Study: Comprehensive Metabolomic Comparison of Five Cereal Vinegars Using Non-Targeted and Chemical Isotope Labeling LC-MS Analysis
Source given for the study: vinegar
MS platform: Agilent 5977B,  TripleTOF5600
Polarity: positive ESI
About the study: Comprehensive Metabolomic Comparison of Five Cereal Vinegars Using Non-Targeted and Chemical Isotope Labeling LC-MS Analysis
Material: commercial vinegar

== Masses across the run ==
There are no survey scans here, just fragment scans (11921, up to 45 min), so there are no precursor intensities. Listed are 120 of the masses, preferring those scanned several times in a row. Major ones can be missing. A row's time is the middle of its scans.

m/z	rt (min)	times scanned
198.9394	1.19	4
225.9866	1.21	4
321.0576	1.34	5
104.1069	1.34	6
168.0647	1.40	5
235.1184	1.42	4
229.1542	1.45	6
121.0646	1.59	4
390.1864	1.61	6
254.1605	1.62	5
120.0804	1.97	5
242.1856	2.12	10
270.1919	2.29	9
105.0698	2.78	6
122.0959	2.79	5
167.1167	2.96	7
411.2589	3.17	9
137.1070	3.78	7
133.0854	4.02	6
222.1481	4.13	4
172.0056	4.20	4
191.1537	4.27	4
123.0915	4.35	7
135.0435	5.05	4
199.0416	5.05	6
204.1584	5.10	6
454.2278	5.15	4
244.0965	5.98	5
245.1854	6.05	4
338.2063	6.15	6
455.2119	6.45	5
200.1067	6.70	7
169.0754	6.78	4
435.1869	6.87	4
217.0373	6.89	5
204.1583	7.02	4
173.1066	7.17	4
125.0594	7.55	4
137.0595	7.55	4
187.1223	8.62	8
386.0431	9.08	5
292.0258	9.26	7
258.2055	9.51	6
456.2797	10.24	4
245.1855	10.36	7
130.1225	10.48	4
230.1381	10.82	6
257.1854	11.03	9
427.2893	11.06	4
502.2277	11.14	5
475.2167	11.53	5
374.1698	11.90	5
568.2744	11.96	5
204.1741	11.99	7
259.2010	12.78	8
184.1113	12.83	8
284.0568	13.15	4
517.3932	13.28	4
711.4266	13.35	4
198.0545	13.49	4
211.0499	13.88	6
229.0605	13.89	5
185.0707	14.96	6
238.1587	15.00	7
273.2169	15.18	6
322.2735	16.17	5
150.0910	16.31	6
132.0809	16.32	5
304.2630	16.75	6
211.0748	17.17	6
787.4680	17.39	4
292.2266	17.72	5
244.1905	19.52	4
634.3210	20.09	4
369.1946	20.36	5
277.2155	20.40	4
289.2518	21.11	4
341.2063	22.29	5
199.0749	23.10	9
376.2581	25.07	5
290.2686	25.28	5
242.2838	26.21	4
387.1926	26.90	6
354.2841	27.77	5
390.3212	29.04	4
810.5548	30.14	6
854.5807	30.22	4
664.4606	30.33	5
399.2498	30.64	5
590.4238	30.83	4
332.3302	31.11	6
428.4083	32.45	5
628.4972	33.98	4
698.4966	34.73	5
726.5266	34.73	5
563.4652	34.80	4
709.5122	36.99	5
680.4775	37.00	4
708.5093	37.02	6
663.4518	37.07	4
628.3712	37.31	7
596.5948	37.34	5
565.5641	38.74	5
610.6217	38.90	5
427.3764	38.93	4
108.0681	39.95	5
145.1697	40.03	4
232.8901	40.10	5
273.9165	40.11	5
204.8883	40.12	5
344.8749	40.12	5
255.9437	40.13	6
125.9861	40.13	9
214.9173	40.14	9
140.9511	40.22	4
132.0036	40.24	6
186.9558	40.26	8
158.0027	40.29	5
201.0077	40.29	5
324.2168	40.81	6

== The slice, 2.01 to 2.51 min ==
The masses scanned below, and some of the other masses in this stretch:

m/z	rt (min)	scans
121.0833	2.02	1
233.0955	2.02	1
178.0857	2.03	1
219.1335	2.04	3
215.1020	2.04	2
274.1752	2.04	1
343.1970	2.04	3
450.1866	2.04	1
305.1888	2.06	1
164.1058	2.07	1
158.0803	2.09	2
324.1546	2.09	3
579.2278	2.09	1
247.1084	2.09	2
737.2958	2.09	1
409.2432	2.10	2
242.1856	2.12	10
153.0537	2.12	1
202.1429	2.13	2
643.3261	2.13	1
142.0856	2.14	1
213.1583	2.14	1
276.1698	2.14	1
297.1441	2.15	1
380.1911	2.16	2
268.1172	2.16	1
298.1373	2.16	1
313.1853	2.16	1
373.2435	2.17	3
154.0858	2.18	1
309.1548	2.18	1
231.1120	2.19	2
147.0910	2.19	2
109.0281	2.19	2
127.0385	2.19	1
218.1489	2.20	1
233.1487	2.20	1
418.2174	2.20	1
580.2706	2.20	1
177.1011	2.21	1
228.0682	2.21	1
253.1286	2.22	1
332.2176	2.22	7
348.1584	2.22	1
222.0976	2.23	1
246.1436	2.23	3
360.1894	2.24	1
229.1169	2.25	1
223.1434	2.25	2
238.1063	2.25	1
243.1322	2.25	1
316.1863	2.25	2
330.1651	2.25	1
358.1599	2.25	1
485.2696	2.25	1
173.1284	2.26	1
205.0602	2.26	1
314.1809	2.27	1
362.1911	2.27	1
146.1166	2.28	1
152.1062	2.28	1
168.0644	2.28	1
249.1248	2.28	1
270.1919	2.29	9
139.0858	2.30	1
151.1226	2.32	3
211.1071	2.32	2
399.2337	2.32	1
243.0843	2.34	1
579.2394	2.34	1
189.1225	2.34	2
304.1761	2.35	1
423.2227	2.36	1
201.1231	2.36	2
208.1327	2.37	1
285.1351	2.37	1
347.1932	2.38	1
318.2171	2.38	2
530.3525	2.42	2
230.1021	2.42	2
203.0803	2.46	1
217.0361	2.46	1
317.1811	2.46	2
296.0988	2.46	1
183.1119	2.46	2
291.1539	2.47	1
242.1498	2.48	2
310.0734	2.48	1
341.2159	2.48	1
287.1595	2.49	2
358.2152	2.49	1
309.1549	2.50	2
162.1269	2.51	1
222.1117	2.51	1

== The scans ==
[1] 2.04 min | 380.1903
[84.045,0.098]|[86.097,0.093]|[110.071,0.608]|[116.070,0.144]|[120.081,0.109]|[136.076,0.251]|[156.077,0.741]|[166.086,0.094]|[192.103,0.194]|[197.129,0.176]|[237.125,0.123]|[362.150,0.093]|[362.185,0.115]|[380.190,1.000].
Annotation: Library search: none. No formula scored well. Small ions: 120.081 C8H10N+, 116.070 C5H10NO2+, 86.097 C5H12N+, 84.045 C4H6NO+.

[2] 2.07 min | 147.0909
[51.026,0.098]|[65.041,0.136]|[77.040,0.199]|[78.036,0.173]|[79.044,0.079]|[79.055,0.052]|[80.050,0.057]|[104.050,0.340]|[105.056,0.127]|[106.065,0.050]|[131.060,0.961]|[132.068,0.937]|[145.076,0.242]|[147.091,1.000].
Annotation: Ion formula C9H11N2+; adduct and structure open.
Peak assignments: 147.091 = precursor | 132.068 = C8H8N2+• | 131.060 = C8H7N2+ (CH4 lost) | 106.065 = C7H8N+ (C2H3N lost) | 104.050 = C7H6N+ (C2H5N lost) | 80.050 = C5H6N+ (C4H5N lost) | 79.055 = C6H7+ (C3H4N2 lost)

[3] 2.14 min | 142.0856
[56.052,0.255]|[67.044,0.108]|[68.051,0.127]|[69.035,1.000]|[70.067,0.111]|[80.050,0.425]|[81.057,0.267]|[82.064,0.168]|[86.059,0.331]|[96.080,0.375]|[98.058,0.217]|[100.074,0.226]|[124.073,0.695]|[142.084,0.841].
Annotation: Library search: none. No formula scored well. Mass differences fit C2H2O to 100.074, CH2O2 to 96.080, C2H4O2 to 82.064. Small ions: 86.059 C4H8NO+, 80.050 C5H6N+, 69.035 C4H5O+.

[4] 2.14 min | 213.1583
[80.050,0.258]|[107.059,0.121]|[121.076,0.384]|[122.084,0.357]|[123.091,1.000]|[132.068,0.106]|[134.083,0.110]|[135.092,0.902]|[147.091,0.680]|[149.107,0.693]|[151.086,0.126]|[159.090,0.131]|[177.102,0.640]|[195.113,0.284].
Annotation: C11H21N2O2+; most likely C11H20N2O2 as [M+H]+. No structure assigned.
Peak assignments: 151.086 = C8H11N2O+ | 149.107 = C9H13N2+ | 147.091 = C9H11N2+ | 135.092 = C8H11N2+ | 134.083 = C8H10N2+• | 123.091 = C7H11N2+ (C4H10O2 lost) | 122.084 = C7H10N2+• | 80.050 = C5H6N+ (C6H15NO2 lost)

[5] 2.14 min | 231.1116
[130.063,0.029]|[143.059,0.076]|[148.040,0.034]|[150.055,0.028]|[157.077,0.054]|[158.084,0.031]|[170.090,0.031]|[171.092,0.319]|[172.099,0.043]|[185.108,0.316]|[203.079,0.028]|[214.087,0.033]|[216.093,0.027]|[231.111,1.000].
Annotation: C13H15N2O2+; most likely C13H14N2O2 as [M+H]+. No structure assigned.
Peak assignments: 231.111 = precursor | 214.087 = C13H12NO2+ (NH3 lost) | 185.108 = C12H13N2+ (CH2O2 lost) | 172.099 = C11H12N2+• | 171.092 = C11H11N2+ (C2H4O2 lost) | 157.077 = C10H9N2+ (C3H6O2 lost) | 150.055 = C8H8NO2+ (C5H7N lost) | 148.040 = C8H6NO2+ (C5H9N lost)

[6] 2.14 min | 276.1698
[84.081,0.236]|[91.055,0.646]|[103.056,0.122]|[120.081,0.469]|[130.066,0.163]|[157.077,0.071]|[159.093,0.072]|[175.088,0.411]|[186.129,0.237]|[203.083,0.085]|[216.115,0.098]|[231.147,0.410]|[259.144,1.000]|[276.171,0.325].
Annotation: C15H22N3O2+; most likely C15H21N3O2 as [M+H]+. No structure assigned. Likely class: Carboxylic acids and derivatives.
Peak assignments: 276.171 = precursor | 259.144 = C15H19N2O2+ (NH3 lost) | 203.083 = C11H11N2O2+ (C4H11N lost) | 186.129 = C13H16N+ (C2H6N2O2 lost) | 175.088 = C10H11N2O+ (C5H11NO lost) | 159.093 = C10H11N2+ (C5H11NO2 lost) | 157.077 = C10H9N2+ (C5H13NO2 lost) | 130.066 = C9H8N+ (C6H14N2O2 lost) | 120.081 = C8H10N+ (C7H12N2O2 lost) | 91.055 = C7H7+ (C8H15N3O2 lost) | 84.081 = C5H10N+ (C10H12N2O2 lost)
Possible structures for C15H21N3O2 [M+H]+ (probability): 0.17 3-(4-aminobutyl)-6-benzylpiperazine-2,5-dione, NCCCCC1NC(=O)C(Cc2ccccc2)NC1=O | 0.05 CC(C)(N)CC1NC(=O)C(Cc2ccccc2)NC1=O (in silico) | 0.78 something else

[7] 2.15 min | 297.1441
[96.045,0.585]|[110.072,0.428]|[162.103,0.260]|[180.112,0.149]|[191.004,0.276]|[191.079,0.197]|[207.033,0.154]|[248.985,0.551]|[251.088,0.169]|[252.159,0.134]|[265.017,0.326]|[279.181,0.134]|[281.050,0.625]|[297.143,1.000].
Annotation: Ion formula probably C14H21N2O5+. This spectrum alone may not be enough to confirm it.

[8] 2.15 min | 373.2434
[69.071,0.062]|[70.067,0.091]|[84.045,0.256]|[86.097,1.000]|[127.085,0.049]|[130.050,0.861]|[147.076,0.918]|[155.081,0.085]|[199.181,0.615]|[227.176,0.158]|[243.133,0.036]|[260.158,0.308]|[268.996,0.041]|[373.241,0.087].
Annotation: C17H33N4O5+; most likely C17H32N4O5 as [M+H]+. No structure assigned. Likely class: Polypeptides.
Peak assignments: 373.241 = precursor | 227.176 = C12H23N2O2+ (C5H10N2O3 lost) | 199.181 = C11H23N2O+ (C6H10N2O4 lost) | 155.081 = C7H11N2O2+ | 147.076 = C5H11N2O3+ | 130.050 = C5H8NO3+ | 86.097 = C5H12N+ | 84.045 = C4H6NO+
Possible structures for C17H32N4O5 [M+H]+ (probability): 0.12 Leu-Leu-Gln, CC(C)CC(N)C(=O)NC(CC(C)C)C(=O)NC(CCC(N)=O)C(=O)O | 0.09 Ile-Ile-Gln, CCC(C)C(N)C(=O)NC(C(=O)NC(CCC(N)=O)C(=O)O)C(C)CC | 0.08 Leu-Ile-Gln, CCC(C)C(NC(=O)C(N)CC(C)C)C(=O)NC(CCC(N)=O)C(=O)O | 0.07 Ile-Leu-Gln, CCC(C)C(N)C(=O)NC(CC(C)C)C(=O)NC(CCC(N)=O)C(=O)O | 0.64 something else

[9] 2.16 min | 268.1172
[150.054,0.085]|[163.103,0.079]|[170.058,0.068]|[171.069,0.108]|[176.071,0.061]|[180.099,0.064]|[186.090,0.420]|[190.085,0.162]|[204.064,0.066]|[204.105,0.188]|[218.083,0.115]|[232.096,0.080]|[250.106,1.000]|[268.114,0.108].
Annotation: C13H18NO5+; most likely C13H17NO5 as [M+H]+. No structure assigned.
Peak assignments: 250.106 = C13H16NO4+ (H2O lost) | 232.096 = C13H14NO3+ (2 H2O lost) | 218.083 = C12H12NO3+ | 204.064 = C11H10NO3+ | 190.085 = C11H12NO2+ (C2H6O3 lost) | 176.071 = C10H10NO2+ (C3H8O3 lost) | 150.054 = C8H8NO2+ (C5H10O3 lost)

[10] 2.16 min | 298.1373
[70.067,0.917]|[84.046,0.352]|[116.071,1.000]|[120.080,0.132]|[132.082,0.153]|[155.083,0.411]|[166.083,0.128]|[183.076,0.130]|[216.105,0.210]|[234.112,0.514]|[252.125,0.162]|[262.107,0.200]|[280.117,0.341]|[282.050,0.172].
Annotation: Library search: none. No formula scored well. Small ions: 132.082 C9H10N+, 116.071 C5H10NO2+.

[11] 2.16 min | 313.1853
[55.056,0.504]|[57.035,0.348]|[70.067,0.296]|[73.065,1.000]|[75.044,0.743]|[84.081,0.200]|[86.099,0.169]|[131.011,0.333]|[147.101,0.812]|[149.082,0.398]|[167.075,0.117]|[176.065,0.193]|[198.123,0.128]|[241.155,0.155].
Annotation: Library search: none. Candidate ion formulas, none certain: C14H25N4O4+, score 0.09. Small ions: 84.081 C5H10N+, 75.044 C3H7O2+, 73.065 C4H9O+. Often a marker: 84.081 (lysine or pipecolate immonium); isomers are possible.

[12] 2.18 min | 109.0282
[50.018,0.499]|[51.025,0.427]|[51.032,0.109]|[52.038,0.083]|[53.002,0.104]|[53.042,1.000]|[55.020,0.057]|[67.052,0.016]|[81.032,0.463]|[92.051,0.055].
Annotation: C6H5O2+; most likely C6H4O2 as [M+H]+. No structure assigned. Much of the strong signal is not assigned to this ion.

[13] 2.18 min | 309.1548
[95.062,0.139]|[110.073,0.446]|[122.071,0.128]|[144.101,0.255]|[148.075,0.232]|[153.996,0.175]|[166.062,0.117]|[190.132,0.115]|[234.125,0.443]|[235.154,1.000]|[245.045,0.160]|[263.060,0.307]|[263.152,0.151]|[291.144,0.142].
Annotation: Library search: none. Candidate ion formulas, none certain: C14H21N4O4+, score 0.76. If right, neutral C14H20N4O4, [M+H]+. Assuming C14H21N4O4+: assigned product ions: 291.144 C14H19N4O3+, 263.152 C13H19N4O2+, 234.125 C12H16N3O2+, 148.075 C9H10NO+, 122.071 C6H8N3+. Mass differences fit CH2O2 to 263.152, C2H5NO2 to 234.125.

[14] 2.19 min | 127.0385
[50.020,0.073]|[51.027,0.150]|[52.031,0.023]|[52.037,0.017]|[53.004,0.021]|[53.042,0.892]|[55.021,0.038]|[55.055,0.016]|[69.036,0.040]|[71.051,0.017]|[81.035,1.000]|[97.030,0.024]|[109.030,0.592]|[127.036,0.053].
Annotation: Ion formula C6H7O3+; adduct and structure open. This ion alone may not settle the call.

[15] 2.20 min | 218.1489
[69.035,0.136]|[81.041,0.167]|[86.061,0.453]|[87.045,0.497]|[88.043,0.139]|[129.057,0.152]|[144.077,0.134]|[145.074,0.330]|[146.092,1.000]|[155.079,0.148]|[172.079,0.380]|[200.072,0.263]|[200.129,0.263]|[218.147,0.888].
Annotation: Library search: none. No formula scored well. Small ions: 146.092 C5H12N3O2+, 87.045 C4H7O2+, 86.061 C4H8NO+.

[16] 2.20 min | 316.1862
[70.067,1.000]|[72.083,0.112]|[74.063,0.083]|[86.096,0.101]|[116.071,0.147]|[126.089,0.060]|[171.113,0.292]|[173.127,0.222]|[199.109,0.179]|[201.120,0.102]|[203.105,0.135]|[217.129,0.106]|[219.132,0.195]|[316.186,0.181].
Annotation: Ion formula probably C14H26N3O5+. This scan alone may not settle the call.

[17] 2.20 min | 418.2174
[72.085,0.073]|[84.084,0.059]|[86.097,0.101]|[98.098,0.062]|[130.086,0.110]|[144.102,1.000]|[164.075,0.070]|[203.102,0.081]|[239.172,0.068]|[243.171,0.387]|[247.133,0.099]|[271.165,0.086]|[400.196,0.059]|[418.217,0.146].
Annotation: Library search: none. No formula scored well. Small ions: 98.098 C6H12N+, 86.097 C5H12N+.

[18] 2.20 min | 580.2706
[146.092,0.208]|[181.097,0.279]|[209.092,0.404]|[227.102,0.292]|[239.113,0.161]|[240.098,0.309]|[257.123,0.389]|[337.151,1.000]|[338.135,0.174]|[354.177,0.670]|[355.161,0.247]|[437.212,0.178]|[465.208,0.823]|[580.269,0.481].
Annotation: C25H38N7O9+; most likely C25H37N7O9 as [M+H]+. No structure assigned.
Peak assignments: 580.269 = precursor | 465.208 = C20H29N6O7+ (C5H9NO2 lost) | 355.161 = C15H23N4O6+ | 338.135 = C15H20N3O6+ | 227.102 = C10H15N2O4+ | 209.092 = C10H13N2O3+ | 181.097 = C9H13N2O2+ | 146.092 = C5H12N3O2+
Possible structures for C25H37N7O9 [M+H]+ (probability): 0.17 NC(=O)CCC(NC(=O)C1CCCN1C(=O)C1CCC(=O)N1)C(=O)NC(CCC(N)=O)C(=O)N1CCCC1C(=O)O (in silico) | 0.83 something else

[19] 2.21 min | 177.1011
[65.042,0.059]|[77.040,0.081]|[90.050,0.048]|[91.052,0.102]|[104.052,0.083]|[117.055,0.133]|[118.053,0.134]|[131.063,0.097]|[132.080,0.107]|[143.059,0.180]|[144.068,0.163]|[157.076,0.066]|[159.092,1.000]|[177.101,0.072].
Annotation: Ion formula probably C10H13N2O+. May be an in-source fragment.
Peak assignments: 177.101 = precursor | 159.092 = C10H11N2+ (H2O lost) | 144.068 = C9H8N2+• | 132.080 = C9H10N+ (CH3NO lost) | 118.053 = C7H6N2+•

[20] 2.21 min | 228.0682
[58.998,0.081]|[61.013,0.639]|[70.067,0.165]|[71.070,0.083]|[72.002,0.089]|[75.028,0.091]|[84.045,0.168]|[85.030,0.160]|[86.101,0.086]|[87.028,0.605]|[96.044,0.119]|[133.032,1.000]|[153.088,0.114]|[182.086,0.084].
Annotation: Ion formula probably C10H14NO3S+. This spectrum alone may not be enough to confirm it. Much of the strong signal is not assigned to this ion.

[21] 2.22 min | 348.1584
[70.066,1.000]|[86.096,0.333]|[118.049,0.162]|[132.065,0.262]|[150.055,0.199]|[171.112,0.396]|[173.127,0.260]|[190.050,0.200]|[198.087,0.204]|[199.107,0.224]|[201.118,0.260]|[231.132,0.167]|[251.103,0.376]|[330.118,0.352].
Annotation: C14H26N3O5S+; most likely C14H25N3O5S as [M+H]+. No structure assigned. This scan alone may not settle the call.
Peak assignments: 251.103 = C12H15N2O4+ | 199.107 = C9H15N2O3+ (C5H11NO2S lost) | 198.087 = C8H12N3O3+ (C6H14O2S lost) | 190.050 = C10H8NO3+ | 171.112 = C8H15N2O2+ (C6H11NO3S lost) | 150.055 = C8H8NO2+ | 132.065 = C5H10NO3+ | 86.096 = C5H12N+

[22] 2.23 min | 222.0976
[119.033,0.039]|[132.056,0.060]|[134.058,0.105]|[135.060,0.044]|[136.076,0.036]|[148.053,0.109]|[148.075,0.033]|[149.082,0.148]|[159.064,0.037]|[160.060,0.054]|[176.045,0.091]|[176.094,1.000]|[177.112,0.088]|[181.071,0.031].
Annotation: C9H12N5O2+; most likely C9H11N5O2 as [M+H]+. No structure assigned. Likely class: Carboxylic acids and derivatives.
Peak assignments: 176.094 = C8H10N5+ (CH2O2 lost) | 176.045 = C8H6N3O2+ (CH6N2 lost) | 149.082 = C7H9N4+ (C2H3NO2 lost) | 132.056 = C7H6N3+ (C2H6N2O2 lost)
Possible structures for C9H11N5O2 [M+H]+ (probability): 0.10 2-(7H-purin-6-ylamino)butanoic acid, CCC(Nc1ncnc2nc[nH]c12)C(=O)O | 0.03 [6-(dimethylamino)-9H-purin-9-yl]acetic acid, CN(C)c1ncnc2c1ncn2CC(=O)O | 0.87 something else

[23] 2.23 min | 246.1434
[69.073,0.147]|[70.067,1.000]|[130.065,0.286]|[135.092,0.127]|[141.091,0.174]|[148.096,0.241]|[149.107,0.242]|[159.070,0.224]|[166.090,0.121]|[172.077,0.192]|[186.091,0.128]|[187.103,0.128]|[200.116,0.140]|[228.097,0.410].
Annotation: Ion formula C10H20N3O4+; adduct and structure open. This scan alone may not settle the call.

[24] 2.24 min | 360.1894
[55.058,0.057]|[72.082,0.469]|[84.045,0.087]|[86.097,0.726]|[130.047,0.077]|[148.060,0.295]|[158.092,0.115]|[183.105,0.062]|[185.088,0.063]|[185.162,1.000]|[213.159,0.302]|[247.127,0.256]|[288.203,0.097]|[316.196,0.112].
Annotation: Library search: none. No formula scored well. Small ions: 86.097 C5H12N+, 84.045 C4H6NO+. Often a marker: 86.097 (leucine or isoleucine immonium); isomers are possible.

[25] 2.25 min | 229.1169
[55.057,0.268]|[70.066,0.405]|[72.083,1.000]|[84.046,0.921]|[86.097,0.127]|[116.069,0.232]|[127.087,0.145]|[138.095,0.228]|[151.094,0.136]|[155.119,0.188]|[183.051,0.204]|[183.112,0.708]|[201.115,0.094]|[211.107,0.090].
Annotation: Ion formula probably C10H17N2O4+. This ion alone may not settle the call.

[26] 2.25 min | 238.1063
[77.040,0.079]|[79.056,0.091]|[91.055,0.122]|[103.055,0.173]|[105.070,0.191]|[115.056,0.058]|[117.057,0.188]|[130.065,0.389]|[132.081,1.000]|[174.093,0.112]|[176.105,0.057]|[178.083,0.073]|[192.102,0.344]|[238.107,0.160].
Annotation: Tentatively 2-[(2-methoxyacetyl)amino]-3-phenylpropanoic acid, COCC(=O)NC(Cc1ccccc1)C(=O)O or a related isomer (C12H15NO4, [M+H]+). Likely class: Carboxylic acids and derivatives.
Peak assignments: 238.107 = precursor | 192.102 = C11H14NO2+ (CH2O2 lost) | 132.081 = C9H10N+ (C3H6O4 lost) | 130.065 = C9H8N+ (C3H8O4 lost) | 117.057 = C8H7N+• | 105.070 = C8H9+ (C4H7NO4 lost) | 103.055 = C8H7+ (C4H9NO4 lost) | 91.055 = C7H7+ (C5H9NO4 lost)
Possible structures for C12H15NO4 [M+H]+ (probability): 0.34 2-[(2-methoxyacetyl)amino]-3-phenylpropanoic acid, COCC(=O)NC(Cc1ccccc1)C(=O)O | 0.05 N-lactoyl-phenylalanine, CC(O)C(=O)NC(Cc1ccccc1)C(=O)O | 0.61 something else

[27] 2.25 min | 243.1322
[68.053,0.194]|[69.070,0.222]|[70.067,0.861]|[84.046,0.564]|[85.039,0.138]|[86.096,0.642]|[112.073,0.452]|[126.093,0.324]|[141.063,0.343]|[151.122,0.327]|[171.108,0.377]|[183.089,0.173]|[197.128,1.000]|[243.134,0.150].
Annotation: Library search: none. No formula scored well. Mass differences fit CH2O2 to 197.128. Small ions: 86.096 C5H12N+, 85.039 C3H5N2O+, 69.070 C5H9+. Often a marker: 86.096 (leucine or isoleucine immonium); isomers are possible.

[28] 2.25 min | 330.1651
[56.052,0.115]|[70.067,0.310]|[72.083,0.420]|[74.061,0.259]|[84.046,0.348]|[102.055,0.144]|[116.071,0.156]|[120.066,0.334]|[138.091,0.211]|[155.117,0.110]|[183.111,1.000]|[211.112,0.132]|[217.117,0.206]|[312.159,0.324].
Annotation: Ion formula C14H24N3O6+; adduct and structure open. This scan alone may not settle the call.

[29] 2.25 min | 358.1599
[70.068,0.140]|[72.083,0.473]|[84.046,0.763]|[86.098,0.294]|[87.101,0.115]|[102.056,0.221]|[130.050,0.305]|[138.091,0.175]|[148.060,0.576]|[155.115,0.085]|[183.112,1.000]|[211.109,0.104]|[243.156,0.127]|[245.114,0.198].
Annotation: C15H24N3O7+; most likely C15H23N3O7 as [M+H]+. No structure assigned.
Peak assignments: 245.114 = C10H17N2O5+ (C5H7NO2 lost) | 211.109 = C10H15N2O3+ (C5H9NO4 lost) | 183.112 = C9H15N2O2+ (C6H9NO5 lost) | 148.060 = C5H10NO4+ | 138.091 = C8H12NO+ | 130.050 = C5H8NO3+ | 102.056 = C4H8NO2+

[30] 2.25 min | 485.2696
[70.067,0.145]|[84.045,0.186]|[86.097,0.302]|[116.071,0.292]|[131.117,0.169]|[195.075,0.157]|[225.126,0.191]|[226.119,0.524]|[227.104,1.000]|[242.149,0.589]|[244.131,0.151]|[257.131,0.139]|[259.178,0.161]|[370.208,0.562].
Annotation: C21H37N6O7+; most likely C21H36N6O7 as [M+H]+. No structure assigned. Likely class: Polypeptides.
Peak assignments: 370.208 = C16H28N5O5+ (C5H9NO2 lost) | 259.178 = C11H23N4O3+ | 242.149 = C11H20N3O3+ | 226.119 = C10H16N3O3+ | 225.126 = C14H15N3+• | 116.071 = C5H10NO2+ | 86.097 = C5H12N+ | 84.045 = C4H6NO+

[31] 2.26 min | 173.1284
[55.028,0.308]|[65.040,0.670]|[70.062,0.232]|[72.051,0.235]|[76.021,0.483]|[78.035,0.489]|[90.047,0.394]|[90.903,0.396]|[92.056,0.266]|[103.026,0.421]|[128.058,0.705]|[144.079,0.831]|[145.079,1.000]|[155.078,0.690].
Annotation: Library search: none. No formula scored well. Small ions: 55.028 C2H3N2+.

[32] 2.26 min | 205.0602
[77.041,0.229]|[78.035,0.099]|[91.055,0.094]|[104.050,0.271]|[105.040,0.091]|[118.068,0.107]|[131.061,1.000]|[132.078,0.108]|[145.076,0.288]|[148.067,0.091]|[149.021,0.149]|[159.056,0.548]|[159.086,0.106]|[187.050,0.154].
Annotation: C10H9N2O3+; most likely C10H8N2O3 as [M+H]+. No structure assigned.
Peak assignments: 187.050 = C10H7N2O2+ (H2O lost) | 159.056 = C9H7N2O+ (CH2O2 lost) | 131.061 = C8H7N2+ (C2H2O3 lost) | 104.050 = C7H6N+ (C3H3NO3 lost) | 91.055 = C7H7+ (C3H2N2O3 lost) | 78.035 = C5H4N+ (C5H5NO3 lost)

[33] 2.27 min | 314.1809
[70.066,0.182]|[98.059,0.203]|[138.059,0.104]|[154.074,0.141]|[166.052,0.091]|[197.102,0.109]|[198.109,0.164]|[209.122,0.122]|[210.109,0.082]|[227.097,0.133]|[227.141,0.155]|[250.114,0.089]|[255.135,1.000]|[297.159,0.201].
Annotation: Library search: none. No formula scored well.

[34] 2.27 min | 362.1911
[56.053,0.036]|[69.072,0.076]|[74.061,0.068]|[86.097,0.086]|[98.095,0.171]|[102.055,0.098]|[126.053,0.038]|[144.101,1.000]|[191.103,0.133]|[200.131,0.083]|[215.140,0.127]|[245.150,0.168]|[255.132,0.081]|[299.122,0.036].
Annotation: C15H28N3O7+; most likely C15H27N3O7 as [M+H]+. No structure assigned.
Peak assignments: 245.150 = C11H21N2O4+ (C4H7NO3 lost) | 215.140 = C10H19N2O3+ (C5H9NO4 lost) | 191.103 = C7H15N2O4+ (C8H13NO3 lost) | 144.101 = C7H14NO2+ | 102.055 = C4H8NO2+ | 98.095 = C6H12N+ | 86.097 = C5H12N+

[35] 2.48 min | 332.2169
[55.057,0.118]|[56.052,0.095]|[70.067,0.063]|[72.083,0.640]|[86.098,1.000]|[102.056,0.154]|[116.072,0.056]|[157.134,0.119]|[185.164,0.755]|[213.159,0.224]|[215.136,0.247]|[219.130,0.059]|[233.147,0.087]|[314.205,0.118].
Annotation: C15H30N3O5+; most likely C15H29N3O5 as [M+H]+. No structure assigned.
Peak assignments: 213.159 = C11H21N2O2+ (C4H9NO3 lost) | 185.164 = C10H21N2O+ (C5H9NO4 lost) | 157.134 = C8H17N2O+ (C7H13NO4 lost) | 116.072 = C5H10NO2+ | 102.056 = C4H8NO2+ | 86.098 = C5H12N+
Possible structures for C15H29N3O5 [M+H]+ (probability): 0.09 Leu-Val-Thr, CC(C)CC(N)C(=O)NC(C(=O)NC(C(=O)O)C(C)O)C(C)C | 0.03 Ile-Val-Thr, CCC(C)C(N)C(=O)NC(C(=O)NC(C(=O)O)C(C)O)C(C)C | 0.88 something else

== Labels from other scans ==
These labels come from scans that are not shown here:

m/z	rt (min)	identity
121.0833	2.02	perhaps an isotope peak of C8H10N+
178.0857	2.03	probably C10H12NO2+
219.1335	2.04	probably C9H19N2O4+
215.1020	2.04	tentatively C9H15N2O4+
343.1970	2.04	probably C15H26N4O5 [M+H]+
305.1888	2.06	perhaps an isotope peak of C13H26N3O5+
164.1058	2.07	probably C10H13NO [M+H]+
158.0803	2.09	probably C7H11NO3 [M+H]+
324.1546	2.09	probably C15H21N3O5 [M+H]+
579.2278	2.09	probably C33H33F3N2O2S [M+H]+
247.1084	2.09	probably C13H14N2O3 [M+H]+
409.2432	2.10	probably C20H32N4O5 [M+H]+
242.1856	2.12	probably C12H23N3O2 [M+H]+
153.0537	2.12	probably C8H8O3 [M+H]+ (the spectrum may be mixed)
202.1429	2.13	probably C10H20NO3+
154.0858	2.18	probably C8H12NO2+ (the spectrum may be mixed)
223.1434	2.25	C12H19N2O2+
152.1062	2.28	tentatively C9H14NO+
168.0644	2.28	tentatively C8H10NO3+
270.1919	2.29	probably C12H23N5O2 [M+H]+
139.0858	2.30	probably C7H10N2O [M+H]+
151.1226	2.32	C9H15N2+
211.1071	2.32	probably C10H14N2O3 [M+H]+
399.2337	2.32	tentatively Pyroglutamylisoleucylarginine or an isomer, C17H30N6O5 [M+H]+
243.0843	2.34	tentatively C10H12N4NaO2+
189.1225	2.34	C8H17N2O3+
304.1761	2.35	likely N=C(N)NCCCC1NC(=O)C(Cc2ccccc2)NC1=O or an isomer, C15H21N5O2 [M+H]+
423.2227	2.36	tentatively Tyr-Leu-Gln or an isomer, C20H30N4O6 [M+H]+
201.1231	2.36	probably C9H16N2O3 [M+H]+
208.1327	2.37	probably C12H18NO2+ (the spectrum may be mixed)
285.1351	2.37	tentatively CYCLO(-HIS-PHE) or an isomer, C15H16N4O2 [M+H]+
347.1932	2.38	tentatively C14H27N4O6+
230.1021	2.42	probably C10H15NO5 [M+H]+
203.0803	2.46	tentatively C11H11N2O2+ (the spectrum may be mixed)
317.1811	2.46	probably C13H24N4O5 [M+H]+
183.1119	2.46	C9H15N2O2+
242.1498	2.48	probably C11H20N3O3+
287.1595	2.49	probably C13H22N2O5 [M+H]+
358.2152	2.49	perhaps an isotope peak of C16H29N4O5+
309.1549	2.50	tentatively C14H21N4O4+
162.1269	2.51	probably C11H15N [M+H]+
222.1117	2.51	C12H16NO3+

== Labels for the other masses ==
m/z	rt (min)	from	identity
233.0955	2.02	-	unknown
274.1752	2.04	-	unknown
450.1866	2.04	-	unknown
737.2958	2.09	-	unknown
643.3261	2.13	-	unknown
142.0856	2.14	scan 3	unknown
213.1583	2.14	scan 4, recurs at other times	probably C11H20N2O2 [M+H]+ (perhaps background, or a peak's tail)
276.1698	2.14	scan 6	probably C15H21N3O2 [M+H]+
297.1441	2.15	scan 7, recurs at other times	tentatively C14H21N2O5+ (perhaps background, or a peak's tail)
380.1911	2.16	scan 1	unknown
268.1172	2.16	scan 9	probably C13H17NO5 [M+H]+
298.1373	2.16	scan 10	unknown
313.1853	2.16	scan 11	unknown
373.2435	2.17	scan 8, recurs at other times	probably C17H32N4O5 [M+H]+ (perhaps background, or a peak's tail)
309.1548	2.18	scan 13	unknown
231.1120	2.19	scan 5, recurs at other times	probably C13H14N2O2 [M+H]+ (perhaps background, or a peak's tail)
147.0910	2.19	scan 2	C9H11N2+
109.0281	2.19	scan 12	probably C6H4O2 [M+H]+ (the spectrum may be mixed)
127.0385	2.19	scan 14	probably C6H7O3+
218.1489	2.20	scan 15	unknown
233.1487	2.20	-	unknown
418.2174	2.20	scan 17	unknown
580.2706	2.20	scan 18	probably C25H37N7O9 [M+H]+
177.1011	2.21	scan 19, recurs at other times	tentatively C10H13N2O+ (perhaps background, or a peak's tail)
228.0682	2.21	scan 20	tentatively C10H14NO3S+ (the spectrum may be mixed)
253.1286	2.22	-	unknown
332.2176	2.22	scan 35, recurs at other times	probably C15H29N3O5 [M+H]+ (perhaps background, or a peak's tail)
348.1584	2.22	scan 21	probably C14H25N3O5S [M+H]+
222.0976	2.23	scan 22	probably C9H11N5O2 [M+H]+
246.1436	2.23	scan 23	probably C10H20N3O4+
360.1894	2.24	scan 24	unknown
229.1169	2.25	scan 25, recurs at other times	tentatively C10H17N2O4+ (perhaps background, or a peak's tail)
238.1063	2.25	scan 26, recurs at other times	tentatively 2-[(2-methoxyacetyl)amino]-3-phenylpropanoic acid or an isomer, C12H15NO4 [M+H]+ (perhaps background, or a peak's tail)
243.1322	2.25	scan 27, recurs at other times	unknown (perhaps background, or a peak's tail)
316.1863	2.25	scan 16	tentatively C14H26N3O5+
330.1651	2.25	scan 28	probably C14H24N3O6+
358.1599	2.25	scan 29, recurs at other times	probably C15H23N3O7 [M+H]+ (perhaps background, or a peak's tail)
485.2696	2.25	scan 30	probably C21H36N6O7 [M+H]+
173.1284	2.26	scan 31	unknown
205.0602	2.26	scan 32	probably C10H8N2O3 [M+H]+
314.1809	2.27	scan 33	unknown
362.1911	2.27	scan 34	probably C15H27N3O7 [M+H]+
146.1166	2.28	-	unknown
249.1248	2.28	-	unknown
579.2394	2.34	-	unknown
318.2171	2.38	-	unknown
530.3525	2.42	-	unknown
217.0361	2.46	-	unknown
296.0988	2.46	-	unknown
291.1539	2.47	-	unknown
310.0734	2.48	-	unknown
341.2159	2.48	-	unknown